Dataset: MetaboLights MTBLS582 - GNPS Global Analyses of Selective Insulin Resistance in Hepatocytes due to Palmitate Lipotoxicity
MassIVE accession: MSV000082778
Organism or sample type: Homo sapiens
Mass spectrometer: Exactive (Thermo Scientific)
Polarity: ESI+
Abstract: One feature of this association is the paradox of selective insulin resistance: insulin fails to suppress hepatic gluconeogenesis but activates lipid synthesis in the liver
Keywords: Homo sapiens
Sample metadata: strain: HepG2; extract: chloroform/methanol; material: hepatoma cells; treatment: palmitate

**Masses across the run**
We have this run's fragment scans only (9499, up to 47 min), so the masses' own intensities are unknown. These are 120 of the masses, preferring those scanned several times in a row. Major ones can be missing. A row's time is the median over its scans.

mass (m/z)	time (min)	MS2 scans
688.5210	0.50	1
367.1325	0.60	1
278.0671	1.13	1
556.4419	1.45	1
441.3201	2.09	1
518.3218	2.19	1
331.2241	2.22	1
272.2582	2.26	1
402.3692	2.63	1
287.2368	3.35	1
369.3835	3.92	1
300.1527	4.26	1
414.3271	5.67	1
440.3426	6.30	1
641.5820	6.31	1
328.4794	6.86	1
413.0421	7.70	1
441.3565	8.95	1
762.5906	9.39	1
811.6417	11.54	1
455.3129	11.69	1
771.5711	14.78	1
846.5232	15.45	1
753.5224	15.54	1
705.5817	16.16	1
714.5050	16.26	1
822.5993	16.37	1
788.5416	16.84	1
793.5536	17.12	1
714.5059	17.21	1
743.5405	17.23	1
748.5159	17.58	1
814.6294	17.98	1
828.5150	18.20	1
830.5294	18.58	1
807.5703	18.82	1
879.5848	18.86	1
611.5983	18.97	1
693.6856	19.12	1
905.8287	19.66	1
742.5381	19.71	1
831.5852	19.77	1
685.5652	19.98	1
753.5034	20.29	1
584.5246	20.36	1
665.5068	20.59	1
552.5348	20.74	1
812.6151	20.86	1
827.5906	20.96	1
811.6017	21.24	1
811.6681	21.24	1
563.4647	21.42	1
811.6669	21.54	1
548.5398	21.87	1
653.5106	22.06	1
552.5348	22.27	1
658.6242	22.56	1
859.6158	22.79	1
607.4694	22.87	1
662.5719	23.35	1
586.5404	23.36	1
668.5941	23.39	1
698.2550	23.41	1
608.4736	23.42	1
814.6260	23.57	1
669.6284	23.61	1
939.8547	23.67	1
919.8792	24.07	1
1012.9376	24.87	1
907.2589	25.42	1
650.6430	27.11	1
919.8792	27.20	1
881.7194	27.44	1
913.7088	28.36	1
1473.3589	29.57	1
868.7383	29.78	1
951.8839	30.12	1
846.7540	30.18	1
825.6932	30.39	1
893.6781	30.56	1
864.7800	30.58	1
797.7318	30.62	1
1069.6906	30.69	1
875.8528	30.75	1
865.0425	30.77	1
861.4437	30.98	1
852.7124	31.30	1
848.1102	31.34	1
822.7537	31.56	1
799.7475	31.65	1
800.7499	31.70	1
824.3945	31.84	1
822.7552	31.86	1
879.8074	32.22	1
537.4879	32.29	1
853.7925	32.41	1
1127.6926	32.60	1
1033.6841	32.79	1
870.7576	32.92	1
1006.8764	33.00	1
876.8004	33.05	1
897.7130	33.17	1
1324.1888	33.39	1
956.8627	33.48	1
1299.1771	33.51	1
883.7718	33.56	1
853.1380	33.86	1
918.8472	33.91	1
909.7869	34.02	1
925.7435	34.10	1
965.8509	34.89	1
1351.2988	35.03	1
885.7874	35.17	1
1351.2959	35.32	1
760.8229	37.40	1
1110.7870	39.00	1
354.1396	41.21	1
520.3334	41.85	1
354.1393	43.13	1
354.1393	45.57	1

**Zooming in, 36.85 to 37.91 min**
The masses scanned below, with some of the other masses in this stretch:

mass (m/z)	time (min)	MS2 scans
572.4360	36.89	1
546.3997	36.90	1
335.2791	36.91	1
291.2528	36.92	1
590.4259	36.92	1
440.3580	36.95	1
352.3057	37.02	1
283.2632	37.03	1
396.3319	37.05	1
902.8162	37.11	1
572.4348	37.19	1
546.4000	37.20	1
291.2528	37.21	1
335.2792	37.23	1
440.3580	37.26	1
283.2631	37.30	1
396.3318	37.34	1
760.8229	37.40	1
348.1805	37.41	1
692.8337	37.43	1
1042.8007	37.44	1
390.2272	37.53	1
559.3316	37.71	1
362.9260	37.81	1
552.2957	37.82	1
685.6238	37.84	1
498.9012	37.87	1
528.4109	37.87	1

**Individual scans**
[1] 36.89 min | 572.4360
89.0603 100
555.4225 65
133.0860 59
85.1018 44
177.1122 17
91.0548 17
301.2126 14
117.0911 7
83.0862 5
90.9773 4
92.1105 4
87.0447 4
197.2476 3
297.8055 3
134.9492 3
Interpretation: Likely formula C28H58O10 ([M+NH4]+, ion C28H62NO10+). Class: Organooxygen compounds.
Ranked candidates for C28H58O10 [M+NH4]+: CCCCCCCCCCOCCOCCOCCOCCOCCOCCOCCOCCOCCO (29%); CC(C)CCCCCCCOCCOCCOCCOCCOCCOCCOCCOCCOCCO (5%); not listed (66%)
Annotated peaks: 83.0862 C6H11+; 85.1018 C6H13+; 89.0603 C4H9O2+; 91.0548 C7H7+; 117.0911 C6H13O2+; 133.0860 C6H13O3+; 177.1122 C8H17O4+

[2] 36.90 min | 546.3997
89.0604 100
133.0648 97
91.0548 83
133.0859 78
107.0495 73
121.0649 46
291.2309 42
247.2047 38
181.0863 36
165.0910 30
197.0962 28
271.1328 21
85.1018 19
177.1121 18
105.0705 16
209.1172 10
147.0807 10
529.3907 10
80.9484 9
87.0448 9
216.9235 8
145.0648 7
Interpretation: Likely formula C29H52O8 ([M+NH4]+, ion C29H56NO8+). Class: Phenol ethers.
Ranked candidates for C29H52O8 [M+NH4]+: CCCCCCCCCc1ccc(OCCOCCOCCOCCOCCOCCOCCO)cc1 (45%); CCCCCCCCCc1ccccc1OCCOCCOCCOCCOCCOCCOCCO (21%); not listed (34%)
Annotated peaks: 85.1018 C6H13+; 87.0448 C4H7O2+; 91.0548 C7H7+; 105.0705 C8H9+; 107.0495 C7H7O+; 121.0649 C8H9O+; 133.0648 C9H9O+; 145.0648 C10H9O+; 147.0807 C10H11O+; 165.0910 C10H13O2+; 181.0863 C10H13O3+; 197.0962 C14H13O+; 209.1172 C12H17O3+

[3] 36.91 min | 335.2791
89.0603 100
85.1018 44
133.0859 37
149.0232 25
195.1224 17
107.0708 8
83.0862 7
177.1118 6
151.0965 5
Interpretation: Likely formula C18H38O5 ([M+H]+, ion C18H39O5+). Class: Organooxygen compounds.
Annotated peaks: 83.0862 C6H11+; 85.1018 C6H13+; 107.0708 C4H11O3+; 151.0965 C6H15O4+; 195.1224 C8H19O5+

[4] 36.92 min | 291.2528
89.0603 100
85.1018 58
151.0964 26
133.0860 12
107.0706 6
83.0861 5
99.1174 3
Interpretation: Likely formula C16H34O4 ([M+H]+, ion C16H35O4+). Class: Organooxygen compounds.
Annotated peaks: 83.0861 C6H11+; 85.1018 C6H13+; 107.0706 C4H11O3+; 151.0964 C6H15O4+

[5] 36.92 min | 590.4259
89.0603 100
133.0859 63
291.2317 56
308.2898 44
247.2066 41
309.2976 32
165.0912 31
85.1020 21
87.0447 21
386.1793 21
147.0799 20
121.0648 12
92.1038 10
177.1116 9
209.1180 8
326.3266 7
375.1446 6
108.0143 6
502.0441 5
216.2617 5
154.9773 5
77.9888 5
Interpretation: Likely formula C31H56O9 ([M+NH4]+, ion C31H60NO9+). Class: Phenol ethers.
Ranked candidates for C31H56O9 [M+NH4]+: CCCCCCCCCc1ccc(OCCOCCOCCOCCOCCOCCOCCOCCO)cc1 (51%); not listed (49%)
Annotated peaks: 85.1020 C6H13+; 87.0447 C4H7O2+; 121.0648 C8H9O+; 165.0912 C10H13O2+; 209.1180 C12H17O3+; 247.2066 C17H27O+

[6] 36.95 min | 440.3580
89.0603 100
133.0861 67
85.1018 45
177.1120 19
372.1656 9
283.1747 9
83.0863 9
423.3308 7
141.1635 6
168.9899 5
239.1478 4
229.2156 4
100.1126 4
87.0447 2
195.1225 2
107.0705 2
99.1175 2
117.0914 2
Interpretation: Likely formula C22H46O7 ([M+NH4]+, ion C22H50NO7+). Class: Organooxygen compounds.
Ranked candidates for C22H46O7 [M+NH4]+: CCCCCCCCCCOCCOCCOCCOCCOCCOCCO (45%); CC(C)CCCCCCCOCCOCCOCCOCCOCCOCCO (6%); not listed (49%)
Annotated peaks: 83.0863 C6H11+; 85.1018 C6H13+; 89.0603 C4H9O2+; 133.0861 C6H13O3+; 141.1635 C10H21+; 177.1120 C8H17O4+

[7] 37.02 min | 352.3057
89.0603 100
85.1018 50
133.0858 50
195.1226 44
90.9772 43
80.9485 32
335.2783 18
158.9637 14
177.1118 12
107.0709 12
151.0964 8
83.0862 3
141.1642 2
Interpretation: Likely formula C18H38O5 ([M+NH4]+, ion C18H42NO5+). Class: Organooxygen compounds.
Ranked candidates for C18H38O5 [M+NH4]+: 2-[2-[2-(2-decoxyethoxy)ethoxy]ethoxy]ethanol, CCCCCCCCCCOCCOCCOCCOCCO (20%); 2-[2-[2-[2-(8-methylnonoxy)ethoxy]ethoxy]ethoxy]ethanol, CC(C)CCCCCCCOCCOCCOCCOCCO (5%); not listed (75%)
Annotated peaks: 85.1018 C6H13+; 107.0709 C4H11O3+; 151.0964 C6H15O4+; 195.1226 C8H19O5+

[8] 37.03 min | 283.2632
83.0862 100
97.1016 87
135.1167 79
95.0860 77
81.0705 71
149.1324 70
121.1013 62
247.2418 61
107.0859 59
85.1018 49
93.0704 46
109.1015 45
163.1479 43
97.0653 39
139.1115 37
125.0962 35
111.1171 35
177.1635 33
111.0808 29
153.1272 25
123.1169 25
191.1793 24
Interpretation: Ion formula C18H35O2+; adduct and structure open.
Annotated peaks: 81.0705 C6H9+; 83.0862 C6H11+; 85.1018 C6H13+; 93.0704 C7H9+; 95.0860 C7H11+; 97.0653 C6H9O+; 97.1016 C7H13+; 107.0859 C8H11+; 109.1015 C8H13+; 111.0808 C7H11O+; 111.1171 C8H15+; 121.1013 C9H13+; 123.1169 C9H15+; 125.0962 C8H13O+; 135.1167 C10H15+; 139.1115 C9H15O+; 149.1324 C11H17+; 153.1272 C10H17O+

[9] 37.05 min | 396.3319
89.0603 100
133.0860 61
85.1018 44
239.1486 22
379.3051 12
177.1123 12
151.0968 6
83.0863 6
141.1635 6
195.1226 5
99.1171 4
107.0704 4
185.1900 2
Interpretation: Likely formula C20H42O6 ([M+NH4]+, ion C20H46NO6+). Class: Organooxygen compounds.
Ranked candidates for C20H42O6 [M+NH4]+: 2-[2-[2-[2-(2-decoxyethoxy)ethoxy]ethoxy]ethoxy]ethanol, CCCCCCCCCCOCCOCCOCCOCCOCCO (52%); CCCCC(C)CCCCOCCOCCOCCOCCOCCO (6%); CCCCCCC(C)CCOCCOCCOCCOCCOCCO (5%); CC(C)CCCCCCCOCCOCCOCCOCCOCCO (4%); CCCCCC(C)CCCOCCOCCOCCOCCOCCO (4%); not listed (29%)
Annotated peaks: 83.0863 C6H11+; 85.1018 C6H13+; 89.0603 C4H9O2+; 99.1171 C7H15+; 107.0704 C4H11O3+; 133.0860 C6H13O3+; 141.1635 C10H21+; 151.0968 C6H15O4+; 177.1123 C8H17O4+; 195.1226 C8H19O5+

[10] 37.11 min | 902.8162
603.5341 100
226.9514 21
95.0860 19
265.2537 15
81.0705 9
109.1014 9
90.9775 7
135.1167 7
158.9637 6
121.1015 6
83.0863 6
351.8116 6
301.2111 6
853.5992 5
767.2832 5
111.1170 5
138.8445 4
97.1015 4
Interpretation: [M+NH4]+ of TG 54:3, C57H104O6 (rule-based lipid annotation).
Annotated peaks: 81.0705 C6H9+; 83.0863 C6H11+; 95.0860 C7H11+; 97.1015 C7H13+; 109.1014 C8H13+; 111.1170 C8H15+; 121.1015 C9H13+; 135.1167 C10H15+; 265.2537 C18H33O+

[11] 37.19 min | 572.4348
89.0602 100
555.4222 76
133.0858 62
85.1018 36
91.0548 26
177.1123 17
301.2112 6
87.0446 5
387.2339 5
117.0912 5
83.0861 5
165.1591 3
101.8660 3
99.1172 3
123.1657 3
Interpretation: Likely formula C28H58O10 ([M+NH4]+, ion C28H62NO10+). Class: Organooxygen compounds.
Ranked candidates for C28H58O10 [M+NH4]+: CCCCCCCCCCOCCOCCOCCOCCOCCOCCOCCOCCOCCO (30%); CC(C)CCCCCCCOCCOCCOCCOCCOCCOCCOCCOCCOCCO (5%); not listed (65%)
Annotated peaks: 83.0861 C6H11+; 85.1018 C6H13+; 87.0446 C4H7O2+; 89.0602 C4H9O2+; 91.0548 C7H7+; 117.0912 C6H13O2+; 133.0858 C6H13O3+; 177.1123 C8H17O4+

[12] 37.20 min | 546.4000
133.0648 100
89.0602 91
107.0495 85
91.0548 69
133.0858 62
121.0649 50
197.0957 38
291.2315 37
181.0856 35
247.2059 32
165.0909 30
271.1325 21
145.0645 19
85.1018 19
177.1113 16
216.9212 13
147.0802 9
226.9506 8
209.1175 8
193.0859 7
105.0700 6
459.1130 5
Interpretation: Likely formula C29H52O8 ([M+NH4]+, ion C29H56NO8+). Class: Phenol ethers.
Ranked candidates for C29H52O8 [M+NH4]+: CCCCCCCCCc1ccc(OCCOCCOCCOCCOCCOCCOCCO)cc1 (45%); CCCCCCCCCc1ccccc1OCCOCCOCCOCCOCCOCCOCCO (21%); not listed (34%)
Annotated peaks: 85.1018 C6H13+; 91.0548 C7H7+; 105.0700 C8H9+; 107.0495 C7H7O+; 121.0649 C8H9O+; 133.0648 C9H9O+; 145.0645 C10H9O+; 147.0802 C10H11O+; 165.0909 C10H13O2+; 193.0859 C11H13O3+; 209.1175 C12H17O3+; 247.2059 C17H27O+

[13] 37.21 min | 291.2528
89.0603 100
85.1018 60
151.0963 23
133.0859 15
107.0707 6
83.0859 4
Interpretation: Likely formula C16H34O4 ([M+H]+, ion C16H35O4+). Class: Organooxygen compounds.
Annotated peaks: 85.1018 C6H13+; 107.0707 C4H11O3+; 151.0963 C6H15O4+

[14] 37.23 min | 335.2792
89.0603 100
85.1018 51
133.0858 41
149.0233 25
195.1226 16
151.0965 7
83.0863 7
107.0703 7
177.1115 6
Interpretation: Likely formula C18H38O5 ([M+H]+, ion C18H39O5+). Class: Organooxygen compounds.
Annotated peaks: 83.0863 C6H11+; 85.1018 C6H13+; 107.0703 C4H11O3+; 151.0965 C6H15O4+; 195.1226 C8H19O5+

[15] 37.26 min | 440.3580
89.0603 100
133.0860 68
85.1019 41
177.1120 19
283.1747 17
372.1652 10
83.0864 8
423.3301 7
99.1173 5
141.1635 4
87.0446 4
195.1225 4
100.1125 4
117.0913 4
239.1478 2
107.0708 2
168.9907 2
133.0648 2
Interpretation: Likely formula C22H46O7 ([M+NH4]+, ion C22H50NO7+). Class: Organooxygen compounds.
Ranked candidates for C22H46O7 [M+NH4]+: CCCCCCCCCCOCCOCCOCCOCCOCCOCCO (45%); CC(C)CCCCCCCOCCOCCOCCOCCOCCOCCO (6%); not listed (49%)
Annotated peaks: 83.0864 C6H11+; 85.1019 C6H13+; 87.0446 C4H7O2+; 89.0603 C4H9O2+; 99.1173 C7H15+; 133.0860 C6H13O3+; 141.1635 C10H21+; 177.1120 C8H17O4+; 195.1225 C8H19O5+

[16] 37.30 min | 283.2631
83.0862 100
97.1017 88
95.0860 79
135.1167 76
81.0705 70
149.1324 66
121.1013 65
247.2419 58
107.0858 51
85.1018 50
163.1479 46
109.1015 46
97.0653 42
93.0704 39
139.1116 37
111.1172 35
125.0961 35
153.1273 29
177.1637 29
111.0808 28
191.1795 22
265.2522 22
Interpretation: Ion formula C18H35O2+; adduct and structure open.
Annotated peaks: 81.0705 C6H9+; 83.0862 C6H11+; 85.1018 C6H13+; 93.0704 C7H9+; 95.0860 C7H11+; 97.0653 C6H9O+; 97.1017 C7H13+; 107.0858 C8H11+; 109.1015 C8H13+; 111.0808 C7H11O+; 111.1172 C8H15+; 121.1013 C9H13+; 125.0961 C8H13O+; 135.1167 C10H15+; 139.1116 C9H15O+; 149.1324 C11H17+; 153.1273 C10H17O+

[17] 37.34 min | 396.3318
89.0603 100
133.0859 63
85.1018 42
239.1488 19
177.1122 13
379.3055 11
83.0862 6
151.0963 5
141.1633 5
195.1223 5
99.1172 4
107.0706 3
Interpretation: Likely formula C20H42O6 ([M+NH4]+, ion C20H46NO6+). Class: Organooxygen compounds.
Ranked candidates for C20H42O6 [M+NH4]+: 2-[2-[2-[2-(2-decoxyethoxy)ethoxy]ethoxy]ethoxy]ethanol, CCCCCCCCCCOCCOCCOCCOCCOCCO (52%); CCCCC(C)CCCCOCCOCCOCCOCCOCCO (6%); CCCCCCC(C)CCOCCOCCOCCOCCOCCO (5%); CC(C)CCCCCCCOCCOCCOCCOCCOCCO (4%); CCCCCC(C)CCCOCCOCCOCCOCCOCCO (4%); not listed (29%)
Annotated peaks: 83.0862 C6H11+; 85.1018 C6H13+; 89.0603 C4H9O2+; 133.0859 C6H13O3+; 141.1633 C10H21+; 151.0963 C6H15O4+; 177.1122 C8H17O4+; 239.1488 C10H23O6+; 379.3055 C20H43O6+

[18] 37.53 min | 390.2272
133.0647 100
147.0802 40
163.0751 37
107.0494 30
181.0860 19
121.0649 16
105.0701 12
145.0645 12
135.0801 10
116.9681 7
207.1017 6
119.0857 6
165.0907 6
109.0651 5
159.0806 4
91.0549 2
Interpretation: Ion formula C22H32NO5+; adduct and structure open.
Annotated peaks: 105.0701 C8H9+; 107.0494 C7H7O+; 109.0651 C7H9O+; 119.0857 C9H11+; 121.0649 C8H9O+; 133.0647 C9H9O+; 135.0801 C9H11O+; 145.0645 C10H9O+; 147.0802 C10H11O+; 163.0751 C10H11O2+; 165.0907 C10H13O2+; 181.0860 C10H13O3+; 207.1017 C12H15O3+

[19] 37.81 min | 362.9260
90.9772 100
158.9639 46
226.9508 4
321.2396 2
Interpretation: Reads as salt cluster ion.

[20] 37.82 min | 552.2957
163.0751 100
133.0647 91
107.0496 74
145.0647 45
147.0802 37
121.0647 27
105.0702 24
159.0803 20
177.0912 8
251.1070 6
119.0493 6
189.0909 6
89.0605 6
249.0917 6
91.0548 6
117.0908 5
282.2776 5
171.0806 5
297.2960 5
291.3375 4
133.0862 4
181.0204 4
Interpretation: Fragments with one fitting formula: 171.0806 C12H11O+, 121.0647 C8H9O+, 107.0496 C7H7O+, 105.0702 C8H9+, 91.0548 C7H7+, 89.0605 C4H9O2+. No confident formula. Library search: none.

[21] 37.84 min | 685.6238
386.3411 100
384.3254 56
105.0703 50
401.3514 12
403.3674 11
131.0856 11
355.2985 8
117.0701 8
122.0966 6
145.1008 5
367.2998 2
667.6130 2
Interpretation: Fragments with one fitting formula: 131.0856 C10H11+, 122.0966 C8H12N+, 117.0701 C9H9+, 105.0703 C8H9+. Candidate ion formulas, none certain: C42H86O4P+, score 0.15. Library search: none.

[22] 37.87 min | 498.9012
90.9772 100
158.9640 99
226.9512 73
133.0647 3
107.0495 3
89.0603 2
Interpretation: Reads as salt cluster ion.

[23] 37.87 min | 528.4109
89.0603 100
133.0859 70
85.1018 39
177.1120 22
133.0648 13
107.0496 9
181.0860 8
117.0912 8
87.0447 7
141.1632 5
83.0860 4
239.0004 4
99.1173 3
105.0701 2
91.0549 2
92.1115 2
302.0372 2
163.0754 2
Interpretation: [M+NH4]+ of C26H54O9; a weak lead is CCCCCCCCCCOCCOCCOCCOCCOCCOCCOCCOCCO or something close to it. Class: Organooxygen compounds.
Ranked candidates for C26H54O9 [M+NH4]+: CCCCCCCCCCOCCOCCOCCOCCOCCOCCOCCOCCO (47%); CC(C)CCCCCCCOCCOCCOCCOCCOCCOCCOCCOCCO (8%); CCCCCC(CCC)COCCOCCOCCOCCOCCOCCOCCOCCO (4%); not listed (41%)
Annotated peaks: 83.0860 C6H11+; 85.1018 C6H13+; 87.0447 C4H7O2+; 89.0603 C4H9O2+; 107.0496 C7H7O+; 117.0912 C6H13O2+; 133.0648 C9H9O+; 133.0859 C6H13O3+; 177.1120 C8H17O4+; 181.0860 C10H13O3+

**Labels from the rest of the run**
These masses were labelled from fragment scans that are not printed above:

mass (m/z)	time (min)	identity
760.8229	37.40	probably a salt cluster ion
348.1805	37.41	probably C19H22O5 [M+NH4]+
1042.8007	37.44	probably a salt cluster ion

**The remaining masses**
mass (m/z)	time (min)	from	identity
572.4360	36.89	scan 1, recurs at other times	probably C28H58O10 [M+NH4]+ (perhaps background, or a peak's tail)
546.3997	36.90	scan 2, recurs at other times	probably C29H52O8 [M+NH4]+ (perhaps background, or a peak's tail)
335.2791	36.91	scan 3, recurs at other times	probably C18H38O5 [M+H]+ (perhaps background, or a peak's tail)
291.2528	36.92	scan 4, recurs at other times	probably C16H34O4 [M+H]+ (perhaps background, or a peak's tail)
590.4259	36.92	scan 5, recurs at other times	probably C31H56O9 [M+NH4]+ (perhaps background, or a peak's tail)
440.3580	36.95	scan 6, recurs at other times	probably C22H46O7 [M+NH4]+ (perhaps background, or a peak's tail)
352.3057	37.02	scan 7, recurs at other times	probably C18H38O5 [M+NH4]+ (perhaps background, or a peak's tail)
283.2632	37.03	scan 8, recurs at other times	C18H35O2+ (perhaps background, or a peak's tail)
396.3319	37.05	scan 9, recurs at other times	probably C20H42O6 [M+NH4]+ (perhaps background, or a peak's tail)
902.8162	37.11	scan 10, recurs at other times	TG 54:3, C57H104O6 [M+NH4]+ (perhaps background, or a peak's tail)
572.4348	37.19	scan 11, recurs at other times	probably C28H58O10 [M+NH4]+ (perhaps background, or a peak's tail)
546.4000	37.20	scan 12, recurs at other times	probably C29H52O8 [M+NH4]+ (perhaps background, or a peak's tail)
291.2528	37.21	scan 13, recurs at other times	probably C16H34O4 [M+H]+ (perhaps background, or a peak's tail)
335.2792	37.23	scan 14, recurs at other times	probably C18H38O5 [M+H]+ (perhaps background, or a peak's tail)
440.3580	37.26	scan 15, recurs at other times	probably C22H46O7 [M+NH4]+ (perhaps background, or a peak's tail)
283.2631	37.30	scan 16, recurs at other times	C18H35O2+ (perhaps background, or a peak's tail)
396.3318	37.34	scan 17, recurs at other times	probably C20H42O6 [M+NH4]+ (perhaps background, or a peak's tail)
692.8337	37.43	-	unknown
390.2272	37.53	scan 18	C22H32NO5+
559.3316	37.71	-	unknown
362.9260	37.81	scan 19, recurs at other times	probably a salt cluster ion (perhaps background, or a peak's tail)
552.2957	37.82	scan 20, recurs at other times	unknown (perhaps background, or a peak's tail)
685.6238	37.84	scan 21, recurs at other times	unknown (perhaps background, or a peak's tail)
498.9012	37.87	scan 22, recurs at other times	probably a salt cluster ion (perhaps background, or a peak's tail)
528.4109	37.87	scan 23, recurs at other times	tentatively CCCCCCCCCCOCCOCCOCCOCCOCCOCCOCCOCCO or an isomer, C26H54O9 [M+NH4]+, usually a lab contaminant (perhaps background, or a peak's tail)